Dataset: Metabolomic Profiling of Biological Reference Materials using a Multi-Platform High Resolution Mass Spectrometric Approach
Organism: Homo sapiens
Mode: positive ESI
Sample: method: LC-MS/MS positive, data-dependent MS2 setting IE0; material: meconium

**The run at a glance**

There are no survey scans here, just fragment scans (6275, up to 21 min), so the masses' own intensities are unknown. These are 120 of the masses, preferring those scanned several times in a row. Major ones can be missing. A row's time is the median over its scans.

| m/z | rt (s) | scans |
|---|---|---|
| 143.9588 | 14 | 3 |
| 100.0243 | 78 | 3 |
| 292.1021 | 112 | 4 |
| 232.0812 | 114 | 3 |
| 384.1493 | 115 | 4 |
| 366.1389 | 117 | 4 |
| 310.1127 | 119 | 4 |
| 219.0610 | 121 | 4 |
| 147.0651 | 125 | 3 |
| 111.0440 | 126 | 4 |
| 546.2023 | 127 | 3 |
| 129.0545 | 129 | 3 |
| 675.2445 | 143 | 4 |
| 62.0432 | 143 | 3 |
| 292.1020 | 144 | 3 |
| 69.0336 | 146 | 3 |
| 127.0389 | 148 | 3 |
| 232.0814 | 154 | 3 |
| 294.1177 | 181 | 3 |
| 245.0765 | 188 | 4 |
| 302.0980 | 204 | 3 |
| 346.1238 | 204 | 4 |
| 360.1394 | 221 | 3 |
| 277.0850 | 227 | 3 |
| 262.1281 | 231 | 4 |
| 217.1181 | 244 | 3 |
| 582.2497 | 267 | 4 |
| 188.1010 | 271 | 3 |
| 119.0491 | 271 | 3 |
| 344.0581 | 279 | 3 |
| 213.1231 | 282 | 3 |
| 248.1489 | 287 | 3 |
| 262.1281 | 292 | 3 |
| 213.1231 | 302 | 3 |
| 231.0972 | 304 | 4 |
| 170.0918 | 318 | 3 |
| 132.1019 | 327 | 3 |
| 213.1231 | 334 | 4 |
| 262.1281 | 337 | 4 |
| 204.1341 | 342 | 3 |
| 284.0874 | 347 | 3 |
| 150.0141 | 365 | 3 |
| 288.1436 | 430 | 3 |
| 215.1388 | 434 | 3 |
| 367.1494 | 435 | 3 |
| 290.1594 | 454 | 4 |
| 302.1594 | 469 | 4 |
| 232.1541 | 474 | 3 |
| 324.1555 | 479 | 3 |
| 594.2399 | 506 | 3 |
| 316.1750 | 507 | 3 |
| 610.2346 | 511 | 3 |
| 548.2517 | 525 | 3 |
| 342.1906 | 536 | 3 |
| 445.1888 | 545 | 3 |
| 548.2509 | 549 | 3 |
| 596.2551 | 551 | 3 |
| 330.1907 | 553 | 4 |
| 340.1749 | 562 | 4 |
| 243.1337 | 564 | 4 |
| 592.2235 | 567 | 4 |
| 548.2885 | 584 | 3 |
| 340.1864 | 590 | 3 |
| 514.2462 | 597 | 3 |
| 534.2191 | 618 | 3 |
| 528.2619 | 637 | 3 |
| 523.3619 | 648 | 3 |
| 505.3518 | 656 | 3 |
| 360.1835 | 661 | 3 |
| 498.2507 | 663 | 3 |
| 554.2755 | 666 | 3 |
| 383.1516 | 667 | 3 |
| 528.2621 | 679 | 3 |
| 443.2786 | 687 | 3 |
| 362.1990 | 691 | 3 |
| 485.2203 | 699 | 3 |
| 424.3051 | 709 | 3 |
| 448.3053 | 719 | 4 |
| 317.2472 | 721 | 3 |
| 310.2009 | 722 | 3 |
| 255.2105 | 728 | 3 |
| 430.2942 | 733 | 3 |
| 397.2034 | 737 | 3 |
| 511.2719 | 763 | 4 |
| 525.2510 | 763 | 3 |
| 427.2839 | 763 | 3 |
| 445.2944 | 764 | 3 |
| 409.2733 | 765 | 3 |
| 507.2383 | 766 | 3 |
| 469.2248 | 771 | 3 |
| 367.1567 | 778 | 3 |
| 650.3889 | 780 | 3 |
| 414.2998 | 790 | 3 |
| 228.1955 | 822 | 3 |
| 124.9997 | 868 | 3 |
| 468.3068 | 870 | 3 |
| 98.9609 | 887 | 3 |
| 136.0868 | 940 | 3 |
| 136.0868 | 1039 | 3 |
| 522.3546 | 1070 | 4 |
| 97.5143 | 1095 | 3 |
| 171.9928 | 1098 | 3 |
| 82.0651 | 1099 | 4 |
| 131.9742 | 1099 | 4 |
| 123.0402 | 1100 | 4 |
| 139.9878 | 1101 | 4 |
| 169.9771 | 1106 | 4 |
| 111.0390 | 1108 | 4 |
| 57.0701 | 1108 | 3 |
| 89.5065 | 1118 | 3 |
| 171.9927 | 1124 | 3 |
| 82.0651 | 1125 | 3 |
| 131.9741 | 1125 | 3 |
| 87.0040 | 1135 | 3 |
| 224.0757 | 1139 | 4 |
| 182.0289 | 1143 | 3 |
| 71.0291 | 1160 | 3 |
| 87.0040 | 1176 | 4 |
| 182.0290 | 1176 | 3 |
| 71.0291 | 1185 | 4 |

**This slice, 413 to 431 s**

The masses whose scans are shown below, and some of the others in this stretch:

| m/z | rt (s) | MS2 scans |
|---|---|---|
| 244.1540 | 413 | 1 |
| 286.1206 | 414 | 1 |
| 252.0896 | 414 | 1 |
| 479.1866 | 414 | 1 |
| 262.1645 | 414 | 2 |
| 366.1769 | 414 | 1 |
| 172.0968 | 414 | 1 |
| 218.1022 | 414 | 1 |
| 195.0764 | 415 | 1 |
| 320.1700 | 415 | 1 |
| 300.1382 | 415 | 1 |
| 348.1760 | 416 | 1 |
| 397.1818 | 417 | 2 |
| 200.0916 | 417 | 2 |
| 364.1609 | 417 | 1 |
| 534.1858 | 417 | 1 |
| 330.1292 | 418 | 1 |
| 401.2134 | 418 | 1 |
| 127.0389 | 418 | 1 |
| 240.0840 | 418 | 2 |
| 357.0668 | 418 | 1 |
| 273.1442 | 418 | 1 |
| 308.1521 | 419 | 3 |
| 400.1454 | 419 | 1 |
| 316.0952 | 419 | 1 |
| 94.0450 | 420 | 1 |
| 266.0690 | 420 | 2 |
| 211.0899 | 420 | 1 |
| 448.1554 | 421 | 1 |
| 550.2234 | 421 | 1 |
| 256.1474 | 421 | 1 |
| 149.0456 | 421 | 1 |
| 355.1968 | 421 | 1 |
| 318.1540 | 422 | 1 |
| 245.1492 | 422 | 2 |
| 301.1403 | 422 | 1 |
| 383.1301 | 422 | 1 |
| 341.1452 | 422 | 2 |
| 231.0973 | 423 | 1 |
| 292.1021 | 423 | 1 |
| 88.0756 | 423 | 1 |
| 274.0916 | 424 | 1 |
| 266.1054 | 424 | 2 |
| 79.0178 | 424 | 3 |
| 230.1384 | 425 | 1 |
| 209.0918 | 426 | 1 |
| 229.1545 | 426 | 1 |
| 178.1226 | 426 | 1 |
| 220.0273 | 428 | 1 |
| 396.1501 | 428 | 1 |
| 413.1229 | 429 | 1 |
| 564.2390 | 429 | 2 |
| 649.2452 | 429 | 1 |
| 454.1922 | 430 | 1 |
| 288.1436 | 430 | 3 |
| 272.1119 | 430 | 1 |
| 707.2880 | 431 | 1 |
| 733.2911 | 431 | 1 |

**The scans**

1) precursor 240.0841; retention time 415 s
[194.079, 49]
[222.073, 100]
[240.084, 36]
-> Likely formula C9H15NO5 ([M+Na]+, ion C9H15NNaO5+). This ion alone may not settle the call. Confidence 0.91.

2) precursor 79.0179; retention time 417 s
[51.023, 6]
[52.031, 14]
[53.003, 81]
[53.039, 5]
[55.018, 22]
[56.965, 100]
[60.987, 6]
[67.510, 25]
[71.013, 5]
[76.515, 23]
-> Ion formula C5H3O+; adduct and structure open. Possibly formed in the source.

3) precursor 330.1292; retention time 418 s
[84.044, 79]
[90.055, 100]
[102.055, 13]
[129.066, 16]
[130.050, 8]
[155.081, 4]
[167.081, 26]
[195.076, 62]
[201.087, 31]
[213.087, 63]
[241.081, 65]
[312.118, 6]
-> Neutral losses: C5H7NO3 to 201.087. [M+H-H2O]+ of C13H21N3O8; a weak lead is Glu-Glu-Ala, CC(NC(=O)C(CCC(=O)O)NC(=O)C(N)CCC(=O)O)C(=O)O or something close to it. Confidence 0.51.
Chance of each structure:
Glu-Glu-Ala, CC(NC(=O)C(CCC(=O)O)NC(=O)C(N)CCC(=O)O)C(=O)O as [M+H-H2O]+ (0.33)
CC(NC(=O)C(CCC(=O)O)NC(=O)C1CCC(=O)N1)C(=O)O as [M+H]+ (in silico) (0.03)
other (0.64)

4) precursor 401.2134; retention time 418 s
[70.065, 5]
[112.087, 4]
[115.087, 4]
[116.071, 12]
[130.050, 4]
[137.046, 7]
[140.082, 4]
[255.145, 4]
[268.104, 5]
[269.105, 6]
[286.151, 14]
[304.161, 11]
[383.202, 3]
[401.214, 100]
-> Likely formula C16H28N6O6 ([M+H]+, ion C16H29N6O6+). Confidence 0.95. Class: Polypeptides.

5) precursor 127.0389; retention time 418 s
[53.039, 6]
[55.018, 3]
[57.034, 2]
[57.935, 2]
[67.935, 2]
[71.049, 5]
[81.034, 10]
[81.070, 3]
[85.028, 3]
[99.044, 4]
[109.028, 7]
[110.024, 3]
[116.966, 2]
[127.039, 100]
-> Ion formula C6H7O3+; adduct and structure open. Confidence 1.00.

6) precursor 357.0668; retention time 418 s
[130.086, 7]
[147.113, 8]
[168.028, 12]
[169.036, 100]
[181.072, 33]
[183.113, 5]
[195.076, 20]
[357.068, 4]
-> By mass alone: 147.113 C6H15N2O2+, 130.086 C6H12NO2+.

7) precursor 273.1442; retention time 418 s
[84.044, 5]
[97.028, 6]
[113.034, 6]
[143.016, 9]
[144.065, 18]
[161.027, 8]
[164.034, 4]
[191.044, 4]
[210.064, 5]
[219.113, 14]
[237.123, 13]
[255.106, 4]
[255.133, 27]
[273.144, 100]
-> Best ion formula, uncertain: C12H21N2O5+. Confidence 0.65.

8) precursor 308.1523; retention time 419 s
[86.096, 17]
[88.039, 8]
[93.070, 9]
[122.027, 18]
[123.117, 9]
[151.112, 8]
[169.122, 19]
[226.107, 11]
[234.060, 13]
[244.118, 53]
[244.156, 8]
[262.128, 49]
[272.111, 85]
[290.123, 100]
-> Best ion formula, uncertain: C13H26NO5S+. This scan alone may not settle the call. Some main peaks are unassigned, so the spectrum may be mixed.

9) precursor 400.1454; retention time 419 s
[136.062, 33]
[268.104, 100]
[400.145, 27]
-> Likely formula C15H21N5O8 ([M+H]+, ion C15H22N5O8+). Confidence 0.97.
Chance of each structure for C15H21N5O8 [M+H]+:
OCC1OC(Nc2ncnc3c2ncn3C2OC(CO)C(O)C2O)C(O)C1O (0.17)
Nc1ncnc2c1ncn2C1OC(COC2OC(CO)C(O)C2O)C(O)C1O (0.04)
other (0.79)

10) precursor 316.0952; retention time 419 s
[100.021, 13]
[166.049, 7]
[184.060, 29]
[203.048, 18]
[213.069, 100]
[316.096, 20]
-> Likely formula C12H17N3O5S ([M+H]+, ion C12H18N3O5S+). Confidence 0.84.

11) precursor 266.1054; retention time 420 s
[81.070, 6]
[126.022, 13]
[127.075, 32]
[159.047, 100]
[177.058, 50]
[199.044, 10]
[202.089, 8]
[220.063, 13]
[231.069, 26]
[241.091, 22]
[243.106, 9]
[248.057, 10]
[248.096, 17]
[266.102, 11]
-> Neutral losses: H2O to 248.096, H2O + NH3 to 231.069, C2H6O to 220.063. Best ion formula, uncertain: C10H20NO5S+. Confidence 0.55.

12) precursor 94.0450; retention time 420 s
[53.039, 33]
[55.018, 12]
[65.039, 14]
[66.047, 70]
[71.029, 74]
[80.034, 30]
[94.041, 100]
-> No confident match or formula.

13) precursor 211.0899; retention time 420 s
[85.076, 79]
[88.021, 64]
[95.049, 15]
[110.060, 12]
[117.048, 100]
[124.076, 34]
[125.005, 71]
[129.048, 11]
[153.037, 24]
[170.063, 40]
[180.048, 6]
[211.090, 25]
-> Ion formula C10H15N2OS+; adduct and structure open. Confidence 0.99.

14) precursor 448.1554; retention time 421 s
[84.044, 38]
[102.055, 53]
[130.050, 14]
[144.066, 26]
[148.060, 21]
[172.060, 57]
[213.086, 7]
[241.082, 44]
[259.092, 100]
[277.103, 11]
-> Likely formula C17H25N3O11 ([M+H]+, ion C17H26N3O11+). Confidence 0.98.
Chance of each structure for C17H25N3O11 [M+H]+:
CC(=O)NC(CCC(=O)O)C(=O)NC(CCC(=O)O)C(=O)NC(CCC(=O)O)C(=O)O (in silico) (0.20)
other (0.80)

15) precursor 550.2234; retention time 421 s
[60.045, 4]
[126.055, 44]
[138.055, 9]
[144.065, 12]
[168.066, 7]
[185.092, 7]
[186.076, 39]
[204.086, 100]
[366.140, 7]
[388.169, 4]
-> Ion formula C22H36N3O13+; adduct and structure open. Confidence 1.00.

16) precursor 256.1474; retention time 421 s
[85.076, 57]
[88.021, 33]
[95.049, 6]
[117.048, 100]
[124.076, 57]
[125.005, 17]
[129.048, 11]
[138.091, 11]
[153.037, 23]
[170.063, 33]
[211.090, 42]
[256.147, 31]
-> Likely formula C12H21N3OS ([M+H]+, ion C12H22N3OS+). Confidence 0.91.

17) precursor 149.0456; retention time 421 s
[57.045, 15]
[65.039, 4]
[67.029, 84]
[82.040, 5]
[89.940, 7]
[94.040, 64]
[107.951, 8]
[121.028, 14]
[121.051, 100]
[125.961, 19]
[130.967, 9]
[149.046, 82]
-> Likely formula C6H4N4O ([M+H]+, ion C6H5N4O+). Confidence 0.98.

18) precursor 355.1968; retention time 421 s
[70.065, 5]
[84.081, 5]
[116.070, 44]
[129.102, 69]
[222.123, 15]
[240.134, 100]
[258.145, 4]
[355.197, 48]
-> Likely formula C16H26N4O5 ([M+H]+, ion C16H27N4O5+). Confidence 0.97.
Chance of each structure for C16H26N4O5 [M+H]+:
NCCCCC(NC(=O)C1CCC(=O)N1)C(=O)N1CCCC1C(=O)O (in silico) (0.21)
other (0.79)

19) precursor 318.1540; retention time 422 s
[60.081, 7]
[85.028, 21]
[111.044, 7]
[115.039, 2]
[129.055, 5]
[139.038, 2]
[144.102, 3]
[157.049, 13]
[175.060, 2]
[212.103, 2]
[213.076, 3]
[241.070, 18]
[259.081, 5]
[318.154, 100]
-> Neutral losses: C3H9N to 259.081. Tentatively the lipid CAR 7:2;O3 (C14H23NO7, [M+H]+). Confidence 0.77.

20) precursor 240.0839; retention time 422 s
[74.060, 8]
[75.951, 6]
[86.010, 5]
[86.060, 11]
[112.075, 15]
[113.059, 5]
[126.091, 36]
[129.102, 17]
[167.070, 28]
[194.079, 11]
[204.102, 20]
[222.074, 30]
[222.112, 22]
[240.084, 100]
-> Neutral losses: H2O to 222.074, CH2O2 to 194.079. Likely formula C9H15NO5 ([M+Na]+, ion C9H15NNaO5+). Confidence 0.89. Class: Carboxylic acids and derivatives.

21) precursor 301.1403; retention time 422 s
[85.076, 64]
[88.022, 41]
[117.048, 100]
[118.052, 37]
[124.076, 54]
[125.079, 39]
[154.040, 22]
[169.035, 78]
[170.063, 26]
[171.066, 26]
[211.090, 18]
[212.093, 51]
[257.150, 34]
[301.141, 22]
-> Neutral losses: CO2 to 257.150. By mass alone: 124.076 C7H10NO+, 85.076 C4H9N2+.

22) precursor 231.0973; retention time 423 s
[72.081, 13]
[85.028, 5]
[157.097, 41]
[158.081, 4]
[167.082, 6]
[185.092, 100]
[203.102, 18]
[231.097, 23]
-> Likely formula C9H14N2O5 ([M+H]+, ion C9H15N2O5+). Confidence 0.71.

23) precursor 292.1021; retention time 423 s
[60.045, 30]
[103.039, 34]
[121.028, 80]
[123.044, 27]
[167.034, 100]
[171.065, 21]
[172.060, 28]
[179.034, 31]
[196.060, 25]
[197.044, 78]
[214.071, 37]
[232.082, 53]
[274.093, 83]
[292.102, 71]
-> Ion formula C11H18NO8+; adduct and structure open. Confidence 1.00.

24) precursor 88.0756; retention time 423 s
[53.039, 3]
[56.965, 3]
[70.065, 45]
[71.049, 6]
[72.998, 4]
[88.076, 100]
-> Likely formula C4H9NO ([M+H]+, ion C4H10NO+). Confidence 0.96.
Chance of each structure for C4H9NO [M+H]+:
3-iminobutan-2-ol, CC(=N)C(C)O (0.10)
4-iminobutan-2-ol, CC(O)CC=N (0.08)
4-iminobutan-1-ol, N=CCCCO (0.05)
other (0.77)

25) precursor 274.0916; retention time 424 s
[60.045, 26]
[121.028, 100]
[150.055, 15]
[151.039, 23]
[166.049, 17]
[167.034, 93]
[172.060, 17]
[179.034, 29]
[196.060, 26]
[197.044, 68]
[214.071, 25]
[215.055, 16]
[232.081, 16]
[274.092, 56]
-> Ion formula C11H16NO7+; adduct and structure open. Confidence 1.00. Class: Organooxygen compounds.

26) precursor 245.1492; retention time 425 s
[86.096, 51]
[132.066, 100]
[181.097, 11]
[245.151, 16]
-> [M+H]+ of C11H20N2O4; a weak lead is CC(C)CC(N)C(=O)N1CC(O)CC1C(=O)O or something close to it. Confidence 0.70. Class: Carboxylic acids and derivatives.

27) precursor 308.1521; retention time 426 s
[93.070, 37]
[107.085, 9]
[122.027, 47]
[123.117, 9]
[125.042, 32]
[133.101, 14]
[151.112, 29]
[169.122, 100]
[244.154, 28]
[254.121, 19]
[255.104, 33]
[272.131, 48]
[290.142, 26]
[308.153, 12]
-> Likely formula C13H25NO5S ([M+H]+, ion C13H26NO5S+). Confidence 0.87.

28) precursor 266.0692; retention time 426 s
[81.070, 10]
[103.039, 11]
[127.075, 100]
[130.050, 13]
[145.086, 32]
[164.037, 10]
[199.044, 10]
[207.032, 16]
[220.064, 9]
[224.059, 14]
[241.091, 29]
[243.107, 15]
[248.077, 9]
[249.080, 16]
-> Neutral losses: C2H2O to 224.059. Best ion formula, uncertain: C9H16NO6S+. Confidence 0.54.

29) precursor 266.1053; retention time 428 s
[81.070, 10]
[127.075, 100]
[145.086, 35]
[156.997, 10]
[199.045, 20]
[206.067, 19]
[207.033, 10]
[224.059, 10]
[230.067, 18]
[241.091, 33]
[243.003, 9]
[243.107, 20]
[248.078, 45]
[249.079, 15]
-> Best ion formula, uncertain: C10H20NO5S+.

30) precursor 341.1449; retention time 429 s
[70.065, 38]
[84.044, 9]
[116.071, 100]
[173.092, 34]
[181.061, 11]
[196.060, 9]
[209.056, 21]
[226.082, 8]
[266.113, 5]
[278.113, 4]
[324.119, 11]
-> Likely formula C14H20N4O6 ([M+H]+, ion C14H21N4O6+). Confidence 0.97.
Chance of each structure for C14H20N4O6 [M+H]+:
NC(=O)CC(NC(=O)C1CCC(=O)N1)C(=O)N1CCCC1C(=O)O (in silico) (0.17)
other (0.83)

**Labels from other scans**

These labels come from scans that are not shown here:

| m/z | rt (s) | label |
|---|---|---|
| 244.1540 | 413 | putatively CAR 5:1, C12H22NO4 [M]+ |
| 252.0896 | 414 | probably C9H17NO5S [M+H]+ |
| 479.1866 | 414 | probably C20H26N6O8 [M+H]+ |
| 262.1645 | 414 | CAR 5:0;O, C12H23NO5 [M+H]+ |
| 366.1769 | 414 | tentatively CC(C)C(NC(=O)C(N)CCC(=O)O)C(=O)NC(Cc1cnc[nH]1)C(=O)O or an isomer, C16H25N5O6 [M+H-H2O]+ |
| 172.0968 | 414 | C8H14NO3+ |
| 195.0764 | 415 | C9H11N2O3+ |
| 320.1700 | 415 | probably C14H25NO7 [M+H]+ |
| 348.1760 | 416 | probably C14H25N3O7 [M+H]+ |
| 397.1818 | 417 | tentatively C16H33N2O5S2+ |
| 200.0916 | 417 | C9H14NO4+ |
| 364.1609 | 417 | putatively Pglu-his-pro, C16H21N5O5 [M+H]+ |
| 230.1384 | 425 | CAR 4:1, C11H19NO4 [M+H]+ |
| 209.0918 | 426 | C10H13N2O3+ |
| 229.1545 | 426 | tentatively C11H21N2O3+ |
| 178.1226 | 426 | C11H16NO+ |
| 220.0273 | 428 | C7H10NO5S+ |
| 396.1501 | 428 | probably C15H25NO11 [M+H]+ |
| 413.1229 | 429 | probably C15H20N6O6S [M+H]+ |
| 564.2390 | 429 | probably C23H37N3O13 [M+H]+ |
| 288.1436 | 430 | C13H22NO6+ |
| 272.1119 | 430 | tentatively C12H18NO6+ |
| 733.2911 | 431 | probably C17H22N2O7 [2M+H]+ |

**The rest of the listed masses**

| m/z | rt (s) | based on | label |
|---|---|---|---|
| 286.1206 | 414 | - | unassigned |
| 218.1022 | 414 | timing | probably [M+H]+ of the molecule that gives 240.0840 (C9H15NO5) |
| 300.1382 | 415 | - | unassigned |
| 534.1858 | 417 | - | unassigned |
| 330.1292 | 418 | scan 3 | tentatively Glu-Glu-Ala or an isomer, C13H21N3O8 [M+H-H2O]+ |
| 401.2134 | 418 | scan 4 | probably C16H28N6O6 [M+H]+ |
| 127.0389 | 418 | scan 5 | C6H7O3+ |
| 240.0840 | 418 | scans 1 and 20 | probably C9H15NO5 [M+Na]+ |
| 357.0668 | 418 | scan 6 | unassigned |
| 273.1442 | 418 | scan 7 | tentatively C12H21N2O5+ |
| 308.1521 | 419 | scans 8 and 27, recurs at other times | probably C13H25NO5S [M+H]+ (perhaps background, or a peak's tail) |
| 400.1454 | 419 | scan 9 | probably C15H21N5O8 [M+H]+ |
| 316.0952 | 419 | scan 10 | probably C12H17N3O5S [M+H]+ |
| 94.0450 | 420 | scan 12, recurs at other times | unassigned (perhaps background, or a peak's tail) |
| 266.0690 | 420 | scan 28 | tentatively C9H16NO6S+ |
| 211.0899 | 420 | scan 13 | C10H15N2OS+ |
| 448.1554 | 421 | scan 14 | probably C17H25N3O11 [M+H]+ |
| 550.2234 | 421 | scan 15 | C22H36N3O13+ |
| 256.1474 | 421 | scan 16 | probably C12H21N3OS [M+H]+ |
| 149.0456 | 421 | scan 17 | probably C6H4N4O [M+H]+ |
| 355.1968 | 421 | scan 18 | probably C16H26N4O5 [M+H]+ |
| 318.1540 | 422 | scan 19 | tentatively CAR 7:2;O3, C14H23NO7 [M+H]+ |
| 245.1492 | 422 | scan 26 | tentatively CC(C)CC(N)C(=O)N1CC(O)CC1C(=O)O or an isomer, C11H20N2O4 [M+H]+ |
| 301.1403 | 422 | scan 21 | unassigned |
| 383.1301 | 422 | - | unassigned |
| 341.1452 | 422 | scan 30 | probably C14H20N4O6 [M+H]+ |
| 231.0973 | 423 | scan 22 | probably C9H14N2O5 [M+H]+ |
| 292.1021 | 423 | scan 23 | C11H18NO8+ |
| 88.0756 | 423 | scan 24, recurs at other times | probably C4H9NO [M+H]+ (perhaps background, or a peak's tail) |
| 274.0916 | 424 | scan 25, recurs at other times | C11H16NO7+ (perhaps background, or a peak's tail) |
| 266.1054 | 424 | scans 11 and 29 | tentatively C10H20NO5S+ |
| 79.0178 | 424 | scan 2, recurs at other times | probably C5H3O+ (perhaps background, or a peak's tail) |
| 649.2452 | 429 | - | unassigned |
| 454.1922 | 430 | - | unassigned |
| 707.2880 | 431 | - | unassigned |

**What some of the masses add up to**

- At 418 s, 2 masses probably come from one molecule, C9H15NO5: 240.0840 [M+Na]+ and 218.1022 [M+H]+.